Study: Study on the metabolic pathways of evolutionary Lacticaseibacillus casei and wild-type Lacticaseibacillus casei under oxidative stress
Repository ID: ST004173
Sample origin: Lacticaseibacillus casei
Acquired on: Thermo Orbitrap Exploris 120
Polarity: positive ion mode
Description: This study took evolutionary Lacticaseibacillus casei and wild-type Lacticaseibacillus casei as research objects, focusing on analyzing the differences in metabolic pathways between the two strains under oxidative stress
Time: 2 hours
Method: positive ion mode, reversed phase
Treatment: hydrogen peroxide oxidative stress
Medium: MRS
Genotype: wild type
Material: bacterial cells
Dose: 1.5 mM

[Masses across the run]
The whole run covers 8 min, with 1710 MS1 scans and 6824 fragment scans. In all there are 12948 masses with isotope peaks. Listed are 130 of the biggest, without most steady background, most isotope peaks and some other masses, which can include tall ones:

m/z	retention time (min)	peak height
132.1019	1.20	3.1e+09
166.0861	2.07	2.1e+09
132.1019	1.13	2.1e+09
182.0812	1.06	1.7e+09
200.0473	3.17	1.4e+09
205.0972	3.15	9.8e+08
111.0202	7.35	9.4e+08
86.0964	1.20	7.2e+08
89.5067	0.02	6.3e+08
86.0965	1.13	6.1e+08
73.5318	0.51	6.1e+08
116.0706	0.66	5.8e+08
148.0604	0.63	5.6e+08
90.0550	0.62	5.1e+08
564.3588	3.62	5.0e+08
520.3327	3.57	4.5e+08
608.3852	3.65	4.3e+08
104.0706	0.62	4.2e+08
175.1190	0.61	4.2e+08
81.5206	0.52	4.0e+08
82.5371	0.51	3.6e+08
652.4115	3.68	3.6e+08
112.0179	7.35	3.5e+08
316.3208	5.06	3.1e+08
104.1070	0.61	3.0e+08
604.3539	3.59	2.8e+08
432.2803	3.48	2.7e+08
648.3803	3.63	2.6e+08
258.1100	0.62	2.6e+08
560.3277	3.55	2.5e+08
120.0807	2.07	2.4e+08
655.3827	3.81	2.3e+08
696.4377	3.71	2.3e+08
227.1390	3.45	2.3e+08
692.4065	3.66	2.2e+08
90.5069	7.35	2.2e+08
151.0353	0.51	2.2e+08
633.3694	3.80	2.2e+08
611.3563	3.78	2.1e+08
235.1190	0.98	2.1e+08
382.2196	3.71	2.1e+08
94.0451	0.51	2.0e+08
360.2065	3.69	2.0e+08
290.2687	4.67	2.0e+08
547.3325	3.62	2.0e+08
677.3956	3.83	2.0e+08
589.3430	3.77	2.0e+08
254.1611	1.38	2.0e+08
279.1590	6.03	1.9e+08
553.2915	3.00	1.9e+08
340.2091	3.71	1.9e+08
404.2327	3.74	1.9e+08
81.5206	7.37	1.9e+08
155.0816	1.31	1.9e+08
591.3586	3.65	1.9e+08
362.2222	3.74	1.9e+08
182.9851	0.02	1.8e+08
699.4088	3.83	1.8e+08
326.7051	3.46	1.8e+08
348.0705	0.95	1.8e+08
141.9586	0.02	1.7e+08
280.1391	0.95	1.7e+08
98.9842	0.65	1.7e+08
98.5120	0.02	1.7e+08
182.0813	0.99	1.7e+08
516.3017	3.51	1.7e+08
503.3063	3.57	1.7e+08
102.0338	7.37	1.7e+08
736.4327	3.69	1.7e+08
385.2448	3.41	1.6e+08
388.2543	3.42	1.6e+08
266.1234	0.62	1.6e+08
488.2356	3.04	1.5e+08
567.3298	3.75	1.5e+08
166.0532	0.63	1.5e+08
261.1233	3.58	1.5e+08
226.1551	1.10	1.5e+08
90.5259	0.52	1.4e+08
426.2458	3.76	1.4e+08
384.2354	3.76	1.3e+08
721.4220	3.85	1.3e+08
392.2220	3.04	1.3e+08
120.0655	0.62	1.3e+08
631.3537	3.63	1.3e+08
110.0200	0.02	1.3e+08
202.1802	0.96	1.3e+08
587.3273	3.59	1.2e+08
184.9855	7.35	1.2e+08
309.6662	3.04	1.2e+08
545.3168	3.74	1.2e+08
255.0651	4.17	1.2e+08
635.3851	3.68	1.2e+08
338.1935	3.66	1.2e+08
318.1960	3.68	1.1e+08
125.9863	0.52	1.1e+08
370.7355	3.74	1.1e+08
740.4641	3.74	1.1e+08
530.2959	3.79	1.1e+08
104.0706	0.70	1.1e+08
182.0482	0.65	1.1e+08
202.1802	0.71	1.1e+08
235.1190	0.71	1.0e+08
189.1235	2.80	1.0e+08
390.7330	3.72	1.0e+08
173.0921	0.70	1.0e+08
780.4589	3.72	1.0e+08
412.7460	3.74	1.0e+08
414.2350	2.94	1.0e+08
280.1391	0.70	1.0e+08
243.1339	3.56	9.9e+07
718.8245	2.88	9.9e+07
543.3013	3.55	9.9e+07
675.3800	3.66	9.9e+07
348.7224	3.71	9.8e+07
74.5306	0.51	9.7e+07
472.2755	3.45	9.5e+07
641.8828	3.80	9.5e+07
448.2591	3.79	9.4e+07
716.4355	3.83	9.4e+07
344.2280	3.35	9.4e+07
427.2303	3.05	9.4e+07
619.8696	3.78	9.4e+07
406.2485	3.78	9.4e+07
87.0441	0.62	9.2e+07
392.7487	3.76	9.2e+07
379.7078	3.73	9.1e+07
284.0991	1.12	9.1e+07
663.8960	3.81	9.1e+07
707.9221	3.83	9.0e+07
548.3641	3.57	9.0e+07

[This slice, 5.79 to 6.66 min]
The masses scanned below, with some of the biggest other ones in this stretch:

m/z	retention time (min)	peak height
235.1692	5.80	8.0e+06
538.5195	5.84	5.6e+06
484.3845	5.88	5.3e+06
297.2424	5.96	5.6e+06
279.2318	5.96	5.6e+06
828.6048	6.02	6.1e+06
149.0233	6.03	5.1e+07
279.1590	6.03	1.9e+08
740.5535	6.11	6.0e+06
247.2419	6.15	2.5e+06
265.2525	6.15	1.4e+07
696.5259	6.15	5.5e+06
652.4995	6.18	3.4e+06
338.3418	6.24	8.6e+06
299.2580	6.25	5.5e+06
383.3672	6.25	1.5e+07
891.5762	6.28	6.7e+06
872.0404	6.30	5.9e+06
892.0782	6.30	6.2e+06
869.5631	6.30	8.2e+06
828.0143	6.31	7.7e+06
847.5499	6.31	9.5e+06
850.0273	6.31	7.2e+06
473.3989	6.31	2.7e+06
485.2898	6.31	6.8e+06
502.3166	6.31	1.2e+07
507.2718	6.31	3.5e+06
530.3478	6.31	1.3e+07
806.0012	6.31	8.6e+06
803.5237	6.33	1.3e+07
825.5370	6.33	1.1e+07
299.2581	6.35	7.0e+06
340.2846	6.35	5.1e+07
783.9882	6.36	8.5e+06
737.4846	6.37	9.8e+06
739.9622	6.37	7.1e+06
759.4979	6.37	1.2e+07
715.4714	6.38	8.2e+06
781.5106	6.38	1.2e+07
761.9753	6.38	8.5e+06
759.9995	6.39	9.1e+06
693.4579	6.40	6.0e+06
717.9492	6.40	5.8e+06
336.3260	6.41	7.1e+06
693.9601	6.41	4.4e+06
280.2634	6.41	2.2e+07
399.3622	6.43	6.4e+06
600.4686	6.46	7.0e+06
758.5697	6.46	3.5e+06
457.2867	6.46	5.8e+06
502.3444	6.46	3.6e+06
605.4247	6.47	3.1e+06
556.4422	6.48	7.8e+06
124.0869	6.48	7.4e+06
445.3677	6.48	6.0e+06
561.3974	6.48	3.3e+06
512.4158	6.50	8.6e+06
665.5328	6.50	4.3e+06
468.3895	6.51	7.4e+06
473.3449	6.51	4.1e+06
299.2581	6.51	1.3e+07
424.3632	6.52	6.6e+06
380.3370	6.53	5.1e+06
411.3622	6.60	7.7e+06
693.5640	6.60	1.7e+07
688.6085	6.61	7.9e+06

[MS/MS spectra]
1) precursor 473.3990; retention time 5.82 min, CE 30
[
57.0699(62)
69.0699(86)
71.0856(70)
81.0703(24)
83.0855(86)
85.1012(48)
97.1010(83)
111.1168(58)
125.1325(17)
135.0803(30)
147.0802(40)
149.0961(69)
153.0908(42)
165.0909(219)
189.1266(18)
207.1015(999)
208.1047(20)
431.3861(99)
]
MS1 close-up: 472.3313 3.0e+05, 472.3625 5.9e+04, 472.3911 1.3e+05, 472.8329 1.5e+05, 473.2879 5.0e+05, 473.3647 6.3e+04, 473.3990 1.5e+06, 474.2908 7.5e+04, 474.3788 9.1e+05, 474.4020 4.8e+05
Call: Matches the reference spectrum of alpha-TOCHOPHERYL ACETATE. Formula C31H52O3, ion [M+H]+, structure CC(=O)Oc1c(C)c(C)c2c(c1C)CCC(C)(CCCC(C)CCCC(C)CCCC(C)C)O2. Chain isomers are possible. (Prenol lipids).
Peak formulas, by exact mass:
  207.1015: C12H15O3+
  189.1266: C13H17O+
  165.0909: C10H13O2+
  153.0908: C9H13O2+
  149.0961: C10H13O+
  147.0802: C10H11O+
  135.0803: C9H11O+
  125.1325: C9H17+
  111.1168: C8H15+
  97.1010: C7H13+
  85.1012: C6H13+
  83.0855: C6H11+
  81.0703: C6H9+
  71.0856: C5H11+
  69.0699: C5H9+
  57.0699: C4H9+

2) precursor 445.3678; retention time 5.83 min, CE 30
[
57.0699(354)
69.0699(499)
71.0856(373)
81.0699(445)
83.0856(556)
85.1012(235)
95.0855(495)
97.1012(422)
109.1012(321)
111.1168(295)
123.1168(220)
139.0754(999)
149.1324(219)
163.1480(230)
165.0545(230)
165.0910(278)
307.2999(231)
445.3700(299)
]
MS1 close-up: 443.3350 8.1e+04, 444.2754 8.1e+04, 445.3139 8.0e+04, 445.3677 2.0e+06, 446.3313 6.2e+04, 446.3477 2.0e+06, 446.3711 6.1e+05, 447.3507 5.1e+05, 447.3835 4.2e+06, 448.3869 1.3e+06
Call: The ion is C29H49O3+. Confidence 0.98.
Peak formulas, by exact mass:
  445.3700: C29H49O3+ precursor
  307.2999: C21H39O+
  165.0910: C10H13O2+
  165.0545: C9H9O3+
  163.1480: C12H19+
  149.1324: C11H17+
  139.0754: C8H11O2+
  123.1168: C9H15+
  111.1168: C8H15+
  109.1012: C8H13+
  97.1012: C7H13+
  95.0855: C7H11+
  85.1012: C6H13+
  83.0856: C6H11+
  81.0699: C6H9+
  71.0856: C5H11+
  69.0699: C5H9+
  57.0699: C4H9+

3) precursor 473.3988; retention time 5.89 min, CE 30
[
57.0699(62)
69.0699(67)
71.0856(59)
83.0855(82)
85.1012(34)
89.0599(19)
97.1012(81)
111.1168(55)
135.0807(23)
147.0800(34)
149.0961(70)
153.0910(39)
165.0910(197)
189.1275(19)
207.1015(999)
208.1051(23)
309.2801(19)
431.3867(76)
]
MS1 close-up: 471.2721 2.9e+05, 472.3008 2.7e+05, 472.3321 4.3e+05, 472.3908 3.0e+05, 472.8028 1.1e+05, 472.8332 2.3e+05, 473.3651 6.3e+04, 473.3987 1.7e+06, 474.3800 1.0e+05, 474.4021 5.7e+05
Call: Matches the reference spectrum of alpha-TOCHOPHERYL ACETATE. Formula C31H52O3, ion [M+H]+, structure Cc1c2c(c(C)c(C)c1OC(C)=O)OC(C)(CCCC(C)CCCC(C)CCCC(C)C)CC2. Chain, branch and double-bond positions are not determined. Compound class: Lipids and lipid-like molecules > Prenol lipids.
Peak formulas, by exact mass:
  207.1015: C12H15O3+
  189.1275: C13H17O+
  165.0910: C10H13O2+
  153.0910: C9H13O2+
  149.0961: C10H13O+
  147.0800: C10H11O+
  135.0807: C9H11O+
  111.1168: C8H15+
  97.1012: C7H13+
  85.1012: C6H13+
  83.0855: C6H11+
  71.0856: C5H11+
  69.0699: C5H9+
  57.0699: C4H9+

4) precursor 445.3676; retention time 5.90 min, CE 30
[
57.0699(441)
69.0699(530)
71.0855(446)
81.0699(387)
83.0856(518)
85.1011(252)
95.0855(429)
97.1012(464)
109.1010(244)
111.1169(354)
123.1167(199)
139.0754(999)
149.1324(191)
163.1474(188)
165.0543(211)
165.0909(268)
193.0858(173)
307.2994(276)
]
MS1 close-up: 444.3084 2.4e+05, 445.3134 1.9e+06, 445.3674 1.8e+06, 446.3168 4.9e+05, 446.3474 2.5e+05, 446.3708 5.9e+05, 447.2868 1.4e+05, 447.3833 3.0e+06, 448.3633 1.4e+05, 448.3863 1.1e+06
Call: The ion is C29H49O3+. Confidence 0.98.
Peak formulas, by exact mass:
  307.2994: C21H39O+
  193.0858: C11H13O3+
  165.0909: C10H13O2+
  165.0543: C9H9O3+
  163.1474: C12H19+
  149.1324: C11H17+
  139.0754: C8H11O2+
  123.1167: C9H15+
  111.1169: C8H15+
  109.1010: C8H13+
  97.1012: C7H13+
  95.0855: C7H11+
  85.1011: C6H13+
  83.0856: C6H11+
  81.0699: C6H9+
  71.0855: C5H11+
  69.0699: C5H9+
  57.0699: C4H9+
Structure candidates for C29H48O3 [M+H]+, most likely first:
  0.08 Cc1c(C)c2c(c(C=O)c1O)CCC(C)(CCCC(C)CCCC(C)CCCC(C)C)O2
  0.04 CC(=CCC1=C(C)C(=O)C2(C)OC2(C)C1=O)CCCC(C)CCCC(C)CCCC(C)C
  0.88 other

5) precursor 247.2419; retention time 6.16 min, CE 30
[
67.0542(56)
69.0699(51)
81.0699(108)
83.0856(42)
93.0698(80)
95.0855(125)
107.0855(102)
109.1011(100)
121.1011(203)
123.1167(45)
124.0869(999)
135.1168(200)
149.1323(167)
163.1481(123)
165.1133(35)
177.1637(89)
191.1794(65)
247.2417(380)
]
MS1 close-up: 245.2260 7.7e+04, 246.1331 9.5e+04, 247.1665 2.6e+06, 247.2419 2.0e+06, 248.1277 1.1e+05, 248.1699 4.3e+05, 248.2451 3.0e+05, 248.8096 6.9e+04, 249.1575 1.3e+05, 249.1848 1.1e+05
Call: The ion is C18H31+. Confidence 1.00. The spectrum may be mixed.
Peak formulas, by exact mass:
  247.2417: C18H31+ precursor
  191.1794: C14H23+ (C4H8 lost)
  177.1637: C13H21+ (C5H10 lost)
  163.1481: C12H19+ (C6H12 lost)
  149.1323: C11H17+ (C7H14 lost)
  135.1168: C10H15+
  123.1167: C9H15+
  121.1011: C9H13+
  109.1011: C8H13+
  107.0855: C8H11+
  95.0855: C7H11+
  93.0698: C7H9+
  83.0856: C6H11+
  81.0699: C6H9+
  69.0699: C5H9+
  67.0542: C5H7+
Structure candidates, most likely first:
  0.16 octadeca-7,9,12-trien-6-ol, CCCCCC=CCC=CC=CC(O)CCCCC as [M+H-H2O]+
  0.08 octadeca-9,12,15-trien-8-ol, CCC=CCC=CCC=CC(O)CCCCCCC as [M+H-H2O]+
  0.06 octadeca-3,6,9,12-tetraene, CCC=CCC=CCC=CCC=CCCCCC as [M+H]+
  0.70 other

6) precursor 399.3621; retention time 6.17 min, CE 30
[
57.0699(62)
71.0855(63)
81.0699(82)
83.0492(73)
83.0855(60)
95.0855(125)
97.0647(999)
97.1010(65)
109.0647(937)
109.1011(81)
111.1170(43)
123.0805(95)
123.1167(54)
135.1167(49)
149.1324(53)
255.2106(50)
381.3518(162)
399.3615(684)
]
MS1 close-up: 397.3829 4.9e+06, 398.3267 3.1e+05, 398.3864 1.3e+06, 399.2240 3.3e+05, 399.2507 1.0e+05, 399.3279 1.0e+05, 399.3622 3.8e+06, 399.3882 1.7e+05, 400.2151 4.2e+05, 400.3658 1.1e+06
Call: [M+H]+ of C28H46O; best candidate, uncertain: campest-4-en-3-one, CC(C)C(C)CCC(C)C1CCC2C3CCC4=CC(=O)CCC4(C)C3CCC12C. Confidence 0.70. Class: Steroids and steroid derivatives.
Peak formulas, by exact mass:
  399.3615: C28H47O+ precursor
  381.3518: C28H45+ (H2O lost)
  255.2106: C19H27+
  149.1324: C11H17+
  135.1167: C10H15+
  123.1167: C9H15+
  123.0805: C8H11O+
  111.1170: C8H15+
  109.1011: C8H13+
  109.0647: C7H9O+
  97.1010: C7H13+
  97.0647: C6H9O+
  95.0855: C7H11+
  83.0855: C6H11+
  83.0492: C5H7O+
  81.0699: C6H9+
  71.0855: C5H11+
  57.0699: C4H9+
Structure candidates for C28H46O [M+H]+, most likely first:
  0.70 campest-4-en-3-one, CC(C)C(C)CCC(C)C1CCC2C3CCC4=CC(=O)CCC4(C)C3CCC12C
  0.03 CCC(C)CCCC(C)C1CCC2C3CCC4=CC(=O)CCC4(C)C3CCC12C
  0.27 other

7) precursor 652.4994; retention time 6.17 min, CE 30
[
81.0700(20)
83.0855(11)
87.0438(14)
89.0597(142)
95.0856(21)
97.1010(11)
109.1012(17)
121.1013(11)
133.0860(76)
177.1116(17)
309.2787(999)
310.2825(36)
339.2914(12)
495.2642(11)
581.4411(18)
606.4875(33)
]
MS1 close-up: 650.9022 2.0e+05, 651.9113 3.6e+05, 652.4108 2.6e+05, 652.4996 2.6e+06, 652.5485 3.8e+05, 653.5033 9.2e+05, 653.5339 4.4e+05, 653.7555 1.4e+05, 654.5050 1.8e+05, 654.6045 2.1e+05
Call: [M+NH4]+ of C34H66O10; a weak lead is CCCCCCCCC=CCCCCCCCC(=O)OCCOCCOCCOCCOCCOCCOCCOCCO or something close to it. Confidence 0.59. Class: Fatty Acyls.
Peak formulas, by exact mass:
  309.2787: C20H37O2+

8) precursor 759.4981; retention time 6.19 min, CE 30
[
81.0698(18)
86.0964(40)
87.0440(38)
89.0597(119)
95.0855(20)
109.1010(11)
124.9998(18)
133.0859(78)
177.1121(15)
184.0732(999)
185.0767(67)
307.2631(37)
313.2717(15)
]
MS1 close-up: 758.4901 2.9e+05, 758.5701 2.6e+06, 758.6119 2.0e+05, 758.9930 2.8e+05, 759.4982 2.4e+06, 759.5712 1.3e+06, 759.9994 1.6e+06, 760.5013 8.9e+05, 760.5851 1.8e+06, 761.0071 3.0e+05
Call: Small ions: 133.0859 C6H13O3+, 89.0597 C4H9O2+. The spectrum may be mixed.

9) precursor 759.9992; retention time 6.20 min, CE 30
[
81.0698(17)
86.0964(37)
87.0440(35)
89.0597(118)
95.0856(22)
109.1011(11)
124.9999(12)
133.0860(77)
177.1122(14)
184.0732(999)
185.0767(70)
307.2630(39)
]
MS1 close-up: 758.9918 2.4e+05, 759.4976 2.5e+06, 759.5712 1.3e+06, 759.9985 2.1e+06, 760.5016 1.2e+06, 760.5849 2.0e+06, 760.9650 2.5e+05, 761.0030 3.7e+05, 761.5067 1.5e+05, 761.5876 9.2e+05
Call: Small ions: 133.0860 C6H13O3+, 89.0597 C4H9O2+. The spectrum may be mixed.

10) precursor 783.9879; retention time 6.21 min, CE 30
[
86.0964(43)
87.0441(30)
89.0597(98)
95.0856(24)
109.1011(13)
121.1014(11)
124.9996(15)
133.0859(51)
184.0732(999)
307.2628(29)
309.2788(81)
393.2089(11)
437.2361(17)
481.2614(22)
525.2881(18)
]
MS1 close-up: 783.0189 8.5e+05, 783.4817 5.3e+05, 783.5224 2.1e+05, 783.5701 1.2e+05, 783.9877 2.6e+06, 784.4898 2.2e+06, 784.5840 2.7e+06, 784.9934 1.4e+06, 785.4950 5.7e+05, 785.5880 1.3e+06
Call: Small ions: 133.0859 C6H13O3+, 89.0597 C4H9O2+. The spectrum may be mixed.

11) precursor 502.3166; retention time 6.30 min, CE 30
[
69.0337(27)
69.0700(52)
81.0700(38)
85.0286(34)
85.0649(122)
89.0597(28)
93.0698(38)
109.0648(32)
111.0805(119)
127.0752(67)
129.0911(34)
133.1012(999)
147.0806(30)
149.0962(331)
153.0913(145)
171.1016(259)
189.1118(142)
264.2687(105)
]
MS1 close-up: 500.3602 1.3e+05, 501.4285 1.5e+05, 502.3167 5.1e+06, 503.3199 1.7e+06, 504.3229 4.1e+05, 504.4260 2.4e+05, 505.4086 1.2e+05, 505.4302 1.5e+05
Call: Likely CCCc1ccc(C2OC(C(O)CO)C3OC(c4ccc(CCC)cc4)OC(CCC)C3O2)cc1 (C29H40O6, [M+NH4]+). Confidence 0.80. Class: Benzene and substituted derivatives.
Peak formulas, by exact mass:
  264.2687: C18H34N+
  189.1118: C9H17O4+
  171.1016: C9H15O3+
  153.0913: C9H13O2+
  149.0962: C10H13O+
  133.1012: C10H13+
  127.0752: C7H11O2+
  111.0805: C7H11O+
  85.0649: C5H9O+
  69.0700: C5H9+
Structure candidates for C29H40O6 [M+NH4]+, most likely first:
  0.80 CCCc1ccc(C2OC(C(O)CO)C3OC(c4ccc(CCC)cc4)OC(CCC)C3O2)cc1
  0.20 other

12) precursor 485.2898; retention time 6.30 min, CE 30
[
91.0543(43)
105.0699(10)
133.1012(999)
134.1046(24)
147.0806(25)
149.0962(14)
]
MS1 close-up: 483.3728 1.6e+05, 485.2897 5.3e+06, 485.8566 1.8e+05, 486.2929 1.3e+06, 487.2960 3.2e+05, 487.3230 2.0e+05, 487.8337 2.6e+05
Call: Appears at about the same time as scan 11, and the two masses fit one molecule, C29H40O6, as [M+NH4]+ there and [M+H]+ here. C29H40O6, [M+H]+: CCCc1ccc(C2OC(C(O)CO)C3OC(c4ccc(CCC)cc4)OC(CCC)C3O2)cc1 or an isomer (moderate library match). (Benzenoids / Benzene and substituted derivatives).
Peak formulas, by exact mass:
  149.0962: C10H13O+
  147.0806: C10H11O+
  133.1012: C10H13+
  105.0699: C8H9+
  91.0543: C7H7+

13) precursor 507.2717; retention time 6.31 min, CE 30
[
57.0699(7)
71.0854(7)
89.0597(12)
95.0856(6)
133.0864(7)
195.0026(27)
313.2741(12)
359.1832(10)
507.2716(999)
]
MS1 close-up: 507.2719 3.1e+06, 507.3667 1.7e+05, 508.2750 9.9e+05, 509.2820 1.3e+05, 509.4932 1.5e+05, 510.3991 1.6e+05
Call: Appears at about the same time as scan 11, and together they fit one molecule, C29H40O6, as [M+NH4]+ there and [M+Na]+ here. That would make the ion C29H40NaO6+.
Peak formulas, by exact mass:
  507.2716: C29H40NaO6+ precursor
  359.1832: C19H28NaO5+
  95.0856: C7H11+
  71.0854: C5H11+
  57.0699: C4H9+

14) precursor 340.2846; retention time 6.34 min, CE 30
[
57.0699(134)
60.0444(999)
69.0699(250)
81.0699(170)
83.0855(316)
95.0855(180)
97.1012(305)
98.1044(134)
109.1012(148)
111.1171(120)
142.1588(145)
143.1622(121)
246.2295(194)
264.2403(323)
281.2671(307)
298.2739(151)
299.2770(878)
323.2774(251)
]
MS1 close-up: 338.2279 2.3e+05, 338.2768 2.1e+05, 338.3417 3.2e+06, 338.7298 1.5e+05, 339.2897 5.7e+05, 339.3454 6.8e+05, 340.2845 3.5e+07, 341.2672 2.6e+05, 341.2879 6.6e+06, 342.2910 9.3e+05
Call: C20H38NO3+; most likely C20H37NO3 as [M+H]+. No structure assigned. Confidence 0.78.
Peak formulas, by exact mass:
  298.2739: C18H36NO2+ (C2H2O lost)
  142.1588: C9H20N+
  111.1171: C8H15+
  109.1012: C8H13+
  97.1012: C7H13+
  95.0855: C7H11+
  83.0855: C6H11+
  81.0699: C6H9+
  69.0699: C5H9+
  60.0444: C2H6NO+
  57.0699: C4H9+

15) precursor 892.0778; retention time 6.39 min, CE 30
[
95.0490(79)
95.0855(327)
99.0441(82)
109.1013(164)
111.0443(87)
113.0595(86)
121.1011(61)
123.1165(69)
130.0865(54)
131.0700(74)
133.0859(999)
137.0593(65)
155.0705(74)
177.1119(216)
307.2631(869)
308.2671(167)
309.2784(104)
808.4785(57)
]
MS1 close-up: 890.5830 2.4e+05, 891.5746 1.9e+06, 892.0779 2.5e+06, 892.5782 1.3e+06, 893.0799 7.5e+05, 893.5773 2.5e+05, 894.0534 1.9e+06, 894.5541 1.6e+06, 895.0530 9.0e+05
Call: Small ions: 155.0705 C8H11O3+, 133.0859 C6H13O3+, 131.0700 C6H11O3+, 130.0865 C6H12NO2+, 123.1165 C9H15+, 121.1011 C9H13+, 113.0595 C6H9O2+, 111.0443 C6H7O2+, 109.1013 C8H13+, 99.0441 C5H7O2+, 95.0855 C7H11+, 95.0490 C6H7O+. Often a marker: 133.0859 (polyethylene glycol unit); isomers are possible. The spectrum may be mixed.

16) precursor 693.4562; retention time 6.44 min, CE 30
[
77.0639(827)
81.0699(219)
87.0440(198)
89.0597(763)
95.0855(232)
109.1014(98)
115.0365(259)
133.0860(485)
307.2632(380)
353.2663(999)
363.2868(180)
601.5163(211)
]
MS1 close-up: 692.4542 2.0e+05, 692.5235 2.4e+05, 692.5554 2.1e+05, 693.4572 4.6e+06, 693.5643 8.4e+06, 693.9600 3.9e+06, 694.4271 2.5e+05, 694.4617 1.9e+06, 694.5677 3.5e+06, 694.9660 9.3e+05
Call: Small ions: 133.0860 C6H13O3+, 109.1014 C8H13+, 95.0855 C7H11+, 89.0597 C4H9O2+, 87.0440 C4H7O2+, 81.0699 C6H9+. Often a marker: 133.0860 (polyethylene glycol unit), 89.0597 (polyethylene glycol unit); isomers are possible. The spectrum may be mixed.

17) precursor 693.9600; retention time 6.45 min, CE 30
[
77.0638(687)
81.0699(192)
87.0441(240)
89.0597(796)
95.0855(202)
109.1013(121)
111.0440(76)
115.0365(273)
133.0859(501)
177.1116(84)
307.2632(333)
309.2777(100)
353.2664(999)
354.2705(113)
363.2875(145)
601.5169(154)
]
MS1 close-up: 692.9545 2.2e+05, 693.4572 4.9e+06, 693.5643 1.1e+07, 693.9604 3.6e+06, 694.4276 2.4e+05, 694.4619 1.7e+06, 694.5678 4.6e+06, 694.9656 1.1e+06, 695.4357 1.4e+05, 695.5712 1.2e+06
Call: Small ions: 133.0859 C6H13O3+, 111.0440 C6H7O2+, 109.1013 C8H13+, 95.0855 C7H11+, 89.0597 C4H9O2+, 87.0441 C4H7O2+, 81.0699 C6H9+. Often a marker: 133.0859 (polyethylene glycol unit), 89.0597 (polyethylene glycol unit); isomers are possible. The spectrum may be mixed.

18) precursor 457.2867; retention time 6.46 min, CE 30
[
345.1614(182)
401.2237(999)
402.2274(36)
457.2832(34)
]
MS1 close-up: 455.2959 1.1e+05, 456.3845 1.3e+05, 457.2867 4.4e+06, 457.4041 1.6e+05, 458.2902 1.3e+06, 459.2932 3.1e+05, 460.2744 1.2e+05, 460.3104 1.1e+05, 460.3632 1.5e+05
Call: Best ion formula, uncertain: C28H42O3P+. This scan alone may not settle the call. Confidence 0.69.
Peak formulas, by exact mass:
  457.2832: C28H42O3P+ precursor
  401.2237: C24H34O3P+ (C4H8 lost)
  345.1614: C20H26O3P+
Structure candidates for C28H41O3P [M+H]+, most likely first:
  0.17 CC(C)(C)c1cc(C(C)(C)C)c2op(O)oc3c(C(C)(C)C)cc(C(C)(C)C)cc3c2c1
  0.83 other

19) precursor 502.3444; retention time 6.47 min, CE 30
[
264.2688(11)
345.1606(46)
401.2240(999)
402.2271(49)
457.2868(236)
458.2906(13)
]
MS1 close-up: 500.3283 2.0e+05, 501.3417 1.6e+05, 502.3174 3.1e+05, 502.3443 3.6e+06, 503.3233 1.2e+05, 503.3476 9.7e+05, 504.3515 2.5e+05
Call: Precursor loses C2H7N to 457.2868. Ranked ion formulas (unconfirmed): C30H49NO3P+ 0.34.

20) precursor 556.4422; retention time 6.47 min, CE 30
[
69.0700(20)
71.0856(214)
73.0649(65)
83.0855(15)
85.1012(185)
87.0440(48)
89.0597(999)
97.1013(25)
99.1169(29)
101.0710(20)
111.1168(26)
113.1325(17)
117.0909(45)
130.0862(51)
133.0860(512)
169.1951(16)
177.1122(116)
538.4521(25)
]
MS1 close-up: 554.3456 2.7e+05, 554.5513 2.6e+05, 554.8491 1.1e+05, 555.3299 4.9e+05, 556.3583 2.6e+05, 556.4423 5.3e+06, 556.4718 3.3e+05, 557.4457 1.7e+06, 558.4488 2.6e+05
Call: [M+NH4]+ of C28H58O9; probably Octaethylene glycol monododecyl ether, CCCCCCCCCCCCOCCOCCOCCOCCOCCOCCOCCOCCO or a near isomer. Confidence 0.73. Class: Organooxygen compounds.
Peak formulas, by exact mass:
  177.1122: C8H17O4+
  133.0860: C6H13O3+
  117.0909: C6H13O2+
  89.0597: C4H9O2+
  87.0440: C4H7O2+
  85.1012: C6H13+
  73.0649: C4H9O+
  71.0856: C5H11+

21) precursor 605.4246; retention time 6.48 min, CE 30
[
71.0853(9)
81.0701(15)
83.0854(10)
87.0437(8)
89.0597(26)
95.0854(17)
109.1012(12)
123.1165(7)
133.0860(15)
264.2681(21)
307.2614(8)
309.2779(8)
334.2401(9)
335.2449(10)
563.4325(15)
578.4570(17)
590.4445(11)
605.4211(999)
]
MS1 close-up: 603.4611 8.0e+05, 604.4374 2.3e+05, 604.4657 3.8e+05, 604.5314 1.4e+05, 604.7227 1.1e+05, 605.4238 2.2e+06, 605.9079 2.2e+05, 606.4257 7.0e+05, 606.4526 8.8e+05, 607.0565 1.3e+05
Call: [M+Na]+ of C30H62O10; probably Polidocanol, CCCCCCCCCCCCOCCOCCOCCOCCOCCOCCOCCOCCOCCO or a near isomer. Confidence 0.88. Class: Organooxygen compounds. This ion alone may not settle the call.
Peak formulas, by exact mass:
  605.4211: C30H62NaO10+ precursor
  309.2779: C20H37O2+
  307.2614: C18H36NaO2+
  133.0860: C6H13O3+
  123.1165: C9H15+
  109.1012: C8H13+
  95.0854: C7H11+
  89.0597: C4H9O2+
  87.0437: C4H7O2+
  83.0854: C6H11+
  81.0701: C6H9+
  71.0853: C5H11+

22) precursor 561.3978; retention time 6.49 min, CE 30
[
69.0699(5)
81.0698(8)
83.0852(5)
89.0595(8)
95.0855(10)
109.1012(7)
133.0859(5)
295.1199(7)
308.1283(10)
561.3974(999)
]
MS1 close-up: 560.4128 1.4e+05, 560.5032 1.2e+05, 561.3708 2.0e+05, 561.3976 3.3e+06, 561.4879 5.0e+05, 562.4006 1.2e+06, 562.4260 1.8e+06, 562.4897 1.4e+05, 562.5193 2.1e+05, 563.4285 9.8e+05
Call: Appears at about the same time as scan 20, and the two masses fit one molecule, C28H58O9, as [M+NH4]+ there and [M+Na]+ here. [M+Na]+ of C28H58O9; a weak lead is Octaethylene glycol monododecyl ether, CCCCCCCCCCCCOCCOCCOCCOCCOCCOCCOCCOCCO or something close to it. Confidence 0.70. Class: Organooxygen compounds. This ion alone may not settle the call.
Peak formulas, by exact mass:
  561.3974: C28H58NaO9+ precursor
  133.0859: C6H13O3+
  109.1012: C8H13+
  95.0855: C7H11+
  89.0595: C4H9O2+
  83.0852: C6H11+
  81.0698: C6H9+
  69.0699: C5H9+

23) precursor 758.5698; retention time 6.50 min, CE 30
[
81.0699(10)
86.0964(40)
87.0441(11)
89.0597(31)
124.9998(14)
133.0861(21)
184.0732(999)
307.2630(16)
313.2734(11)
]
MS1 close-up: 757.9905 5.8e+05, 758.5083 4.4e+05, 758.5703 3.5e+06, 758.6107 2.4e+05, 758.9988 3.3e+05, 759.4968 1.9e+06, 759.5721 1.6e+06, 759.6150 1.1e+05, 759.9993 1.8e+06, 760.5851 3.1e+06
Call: PC 34:2, C42H80NO8P, [M+H]+; phosphatidylcholine by its class-specific fragments. Sum composition; the individual chains are not resolved.
Peak formulas, by exact mass:
  184.0732: C5H15NO4P+
  86.0964: C5H12N+

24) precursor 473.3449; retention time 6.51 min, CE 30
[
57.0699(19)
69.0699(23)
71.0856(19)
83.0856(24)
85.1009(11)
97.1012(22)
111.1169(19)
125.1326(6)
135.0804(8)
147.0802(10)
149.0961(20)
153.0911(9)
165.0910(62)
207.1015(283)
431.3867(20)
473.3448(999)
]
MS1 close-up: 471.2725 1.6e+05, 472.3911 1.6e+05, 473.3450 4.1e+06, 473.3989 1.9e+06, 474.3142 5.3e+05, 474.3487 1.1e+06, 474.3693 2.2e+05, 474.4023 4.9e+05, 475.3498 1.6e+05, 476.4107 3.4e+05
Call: The ion is C24H50NaO7+. This ion alone may not settle the call.

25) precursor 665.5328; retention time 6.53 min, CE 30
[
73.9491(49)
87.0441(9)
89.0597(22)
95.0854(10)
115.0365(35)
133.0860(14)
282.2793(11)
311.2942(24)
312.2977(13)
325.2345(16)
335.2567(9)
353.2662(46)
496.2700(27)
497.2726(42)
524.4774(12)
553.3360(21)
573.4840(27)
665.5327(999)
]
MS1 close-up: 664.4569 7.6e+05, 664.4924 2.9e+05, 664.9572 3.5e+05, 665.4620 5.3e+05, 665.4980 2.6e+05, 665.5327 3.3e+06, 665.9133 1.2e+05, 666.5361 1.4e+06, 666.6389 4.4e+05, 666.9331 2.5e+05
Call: C38H74NaO7+; most likely C38H74O7 as [M+Na]+. No structure assigned.

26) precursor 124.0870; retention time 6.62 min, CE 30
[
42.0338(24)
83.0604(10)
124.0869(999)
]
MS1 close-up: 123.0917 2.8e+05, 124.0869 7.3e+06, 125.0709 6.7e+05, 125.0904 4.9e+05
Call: The ion is C6H10N3+. Confidence 0.98.
Peak formulas, by exact mass:
  124.0869: C6H10N3+ precursor
  83.0604: C4H7N2+ (C2H3N lost)
  42.0338: C2H4N+ (C4H6N2 lost)

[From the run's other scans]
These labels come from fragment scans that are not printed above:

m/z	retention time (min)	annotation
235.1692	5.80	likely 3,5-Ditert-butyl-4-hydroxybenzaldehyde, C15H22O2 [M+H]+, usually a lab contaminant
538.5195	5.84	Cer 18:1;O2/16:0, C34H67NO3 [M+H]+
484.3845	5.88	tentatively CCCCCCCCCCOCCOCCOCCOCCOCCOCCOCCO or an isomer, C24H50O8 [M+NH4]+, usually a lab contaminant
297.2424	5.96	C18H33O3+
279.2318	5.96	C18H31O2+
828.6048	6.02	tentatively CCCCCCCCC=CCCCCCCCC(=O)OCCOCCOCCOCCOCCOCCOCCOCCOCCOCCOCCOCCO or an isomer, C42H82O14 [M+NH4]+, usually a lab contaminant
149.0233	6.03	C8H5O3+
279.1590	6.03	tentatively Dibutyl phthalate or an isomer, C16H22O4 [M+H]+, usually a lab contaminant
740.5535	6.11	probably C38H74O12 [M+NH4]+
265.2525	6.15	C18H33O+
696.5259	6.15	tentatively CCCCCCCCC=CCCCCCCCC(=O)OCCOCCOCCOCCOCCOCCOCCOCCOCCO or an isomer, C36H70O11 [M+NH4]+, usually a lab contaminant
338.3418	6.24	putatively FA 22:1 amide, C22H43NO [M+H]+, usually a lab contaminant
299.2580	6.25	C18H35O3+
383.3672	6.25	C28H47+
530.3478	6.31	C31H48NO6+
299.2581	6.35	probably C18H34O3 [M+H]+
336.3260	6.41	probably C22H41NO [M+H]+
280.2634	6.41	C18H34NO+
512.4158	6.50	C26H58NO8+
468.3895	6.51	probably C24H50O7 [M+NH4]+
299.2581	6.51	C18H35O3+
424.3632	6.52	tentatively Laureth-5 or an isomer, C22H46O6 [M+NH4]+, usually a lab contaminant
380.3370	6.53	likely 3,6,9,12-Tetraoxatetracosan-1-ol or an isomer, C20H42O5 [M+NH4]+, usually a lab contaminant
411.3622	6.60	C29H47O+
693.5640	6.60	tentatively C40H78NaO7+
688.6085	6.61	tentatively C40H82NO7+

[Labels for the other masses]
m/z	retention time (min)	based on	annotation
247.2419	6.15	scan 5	C18H31+ (the spectrum may be mixed)
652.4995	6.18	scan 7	tentatively CCCCCCCCC=CCCCCCCCC(=O)OCCOCCOCCOCCOCCOCCOCCOCCO or an isomer, C34H66O10 [M+NH4]+, usually a lab contaminant
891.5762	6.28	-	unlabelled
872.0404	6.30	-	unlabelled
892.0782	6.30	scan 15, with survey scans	probably an isotope peak of 891.5762
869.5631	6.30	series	likely a PEG-type polymer or detergent, one of a series 44.026 Da apart in neutral mass
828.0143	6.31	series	likely a PEG-type polymer or detergent, one of a series 44.026 Da apart in neutral mass
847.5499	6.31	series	likely a PEG-type polymer or detergent, one of a series 44.026 Da apart in neutral mass
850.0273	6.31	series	likely a PEG-type polymer or detergent, one of a series 44.026 Da apart in neutral mass
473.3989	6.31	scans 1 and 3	putatively alpha-TOCHOPHERYL ACETATE or an isomer, C31H52O3 [M+H]+
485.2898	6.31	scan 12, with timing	probably [M+H]+ of the molecule that gives 502.3166 (C29H40O6)
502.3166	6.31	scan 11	likely CCCc1ccc(C2OC(C(O)CO)C3OC(c4ccc(CCC)cc4)OC(CCC)C3O2)cc1, C29H40O6 [M+NH4]+
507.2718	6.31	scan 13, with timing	probably [M+Na]+ of the molecule that gives 502.3166 (C29H40O6)
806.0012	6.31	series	likely a PEG-type polymer or detergent, one of a series 44.026 Da apart in neutral mass
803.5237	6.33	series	likely a PEG-type polymer or detergent, one of a series 44.026 Da apart in neutral mass
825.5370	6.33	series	likely a PEG-type polymer or detergent, one of a series 44.026 Da apart in neutral mass
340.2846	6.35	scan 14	probably C20H37NO3 [M+H]+
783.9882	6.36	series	likely a PEG-type polymer or detergent, one of a series 44.026 Da apart in neutral mass
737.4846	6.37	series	likely a PEG-type polymer or detergent, one of a series 44.026 Da apart in neutral mass
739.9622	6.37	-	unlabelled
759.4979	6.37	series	likely a PEG-type polymer or detergent, one of a series 44.026 Da apart in neutral mass
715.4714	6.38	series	likely a PEG-type polymer or detergent, one of a series 44.026 Da apart in neutral mass
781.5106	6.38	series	likely a PEG-type polymer or detergent, one of a series 44.026 Da apart in neutral mass
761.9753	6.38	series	likely a PEG-type polymer or detergent, one of a series 44.026 Da apart in neutral mass
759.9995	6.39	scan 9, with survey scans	probably an isotope peak of 759.4979
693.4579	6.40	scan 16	unlabelled
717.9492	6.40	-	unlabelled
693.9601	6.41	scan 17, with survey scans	probably an isotope peak of 693.4579
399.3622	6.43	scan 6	tentatively campest-4-en-3-one, C28H46O [M+H]+
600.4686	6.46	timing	probably [M+NH4]+ of the molecule that gives 605.4247 (likely Polidocanol or an isomer), usually a lab contaminant
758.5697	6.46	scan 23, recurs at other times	PC 34:2, C42H80NO8P [M+H]+ (perhaps background, or a peak's tail)
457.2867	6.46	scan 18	tentatively C28H42O3P+
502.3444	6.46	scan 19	unlabelled
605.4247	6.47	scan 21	likely Polidocanol or an isomer, C30H62O10 [M+Na]+, usually a lab contaminant
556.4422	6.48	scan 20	likely Octaethylene glycol monododecyl ether or an isomer, C28H58O9 [M+NH4]+, usually a lab contaminant
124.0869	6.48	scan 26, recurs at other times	C6H10N3+ (perhaps background, or a peak's tail)
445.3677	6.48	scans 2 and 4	C29H49O3+
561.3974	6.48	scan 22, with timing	probably [M+Na]+ of the molecule that gives 556.4422 (likely Octaethylene glycol monododecyl ether or an isomer), usually a lab contaminant
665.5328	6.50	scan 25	probably C38H74O7 [M+Na]+
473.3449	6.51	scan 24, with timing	probably [M+Na]+ of the molecule that gives 468.3895 (C24H50O7)

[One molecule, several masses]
- At 6.31 min, 3 masses probably come from one molecule, likely CCCc1ccc(C2OC(C(O)CO)C3OC(c4ccc(CCC)cc4)OC(CCC)C3O2)cc1 (C29H40O6): 502.3166 [M+NH4]+, 485.2898 [M+H]+ and 507.2718 [M+Na]+.
- At 6.47 min, 2 masses probably come from one molecule, likely Polidocanol or an isomer (C30H62O10), usually a lab contaminant: 605.4247 [M+Na]+ and 600.4686 [M+NH4]+.
- At 6.48 min, 2 masses probably come from one molecule, likely Octaethylene glycol monododecyl ether or an isomer (C28H58O9), usually a lab contaminant: 556.4422 [M+NH4]+ and 561.3974 [M+Na]+.
- At 6.51 min, 2 masses probably come from one molecule, C24H50O7: 468.3895 [M+NH4]+ and 473.3449 [M+Na]+.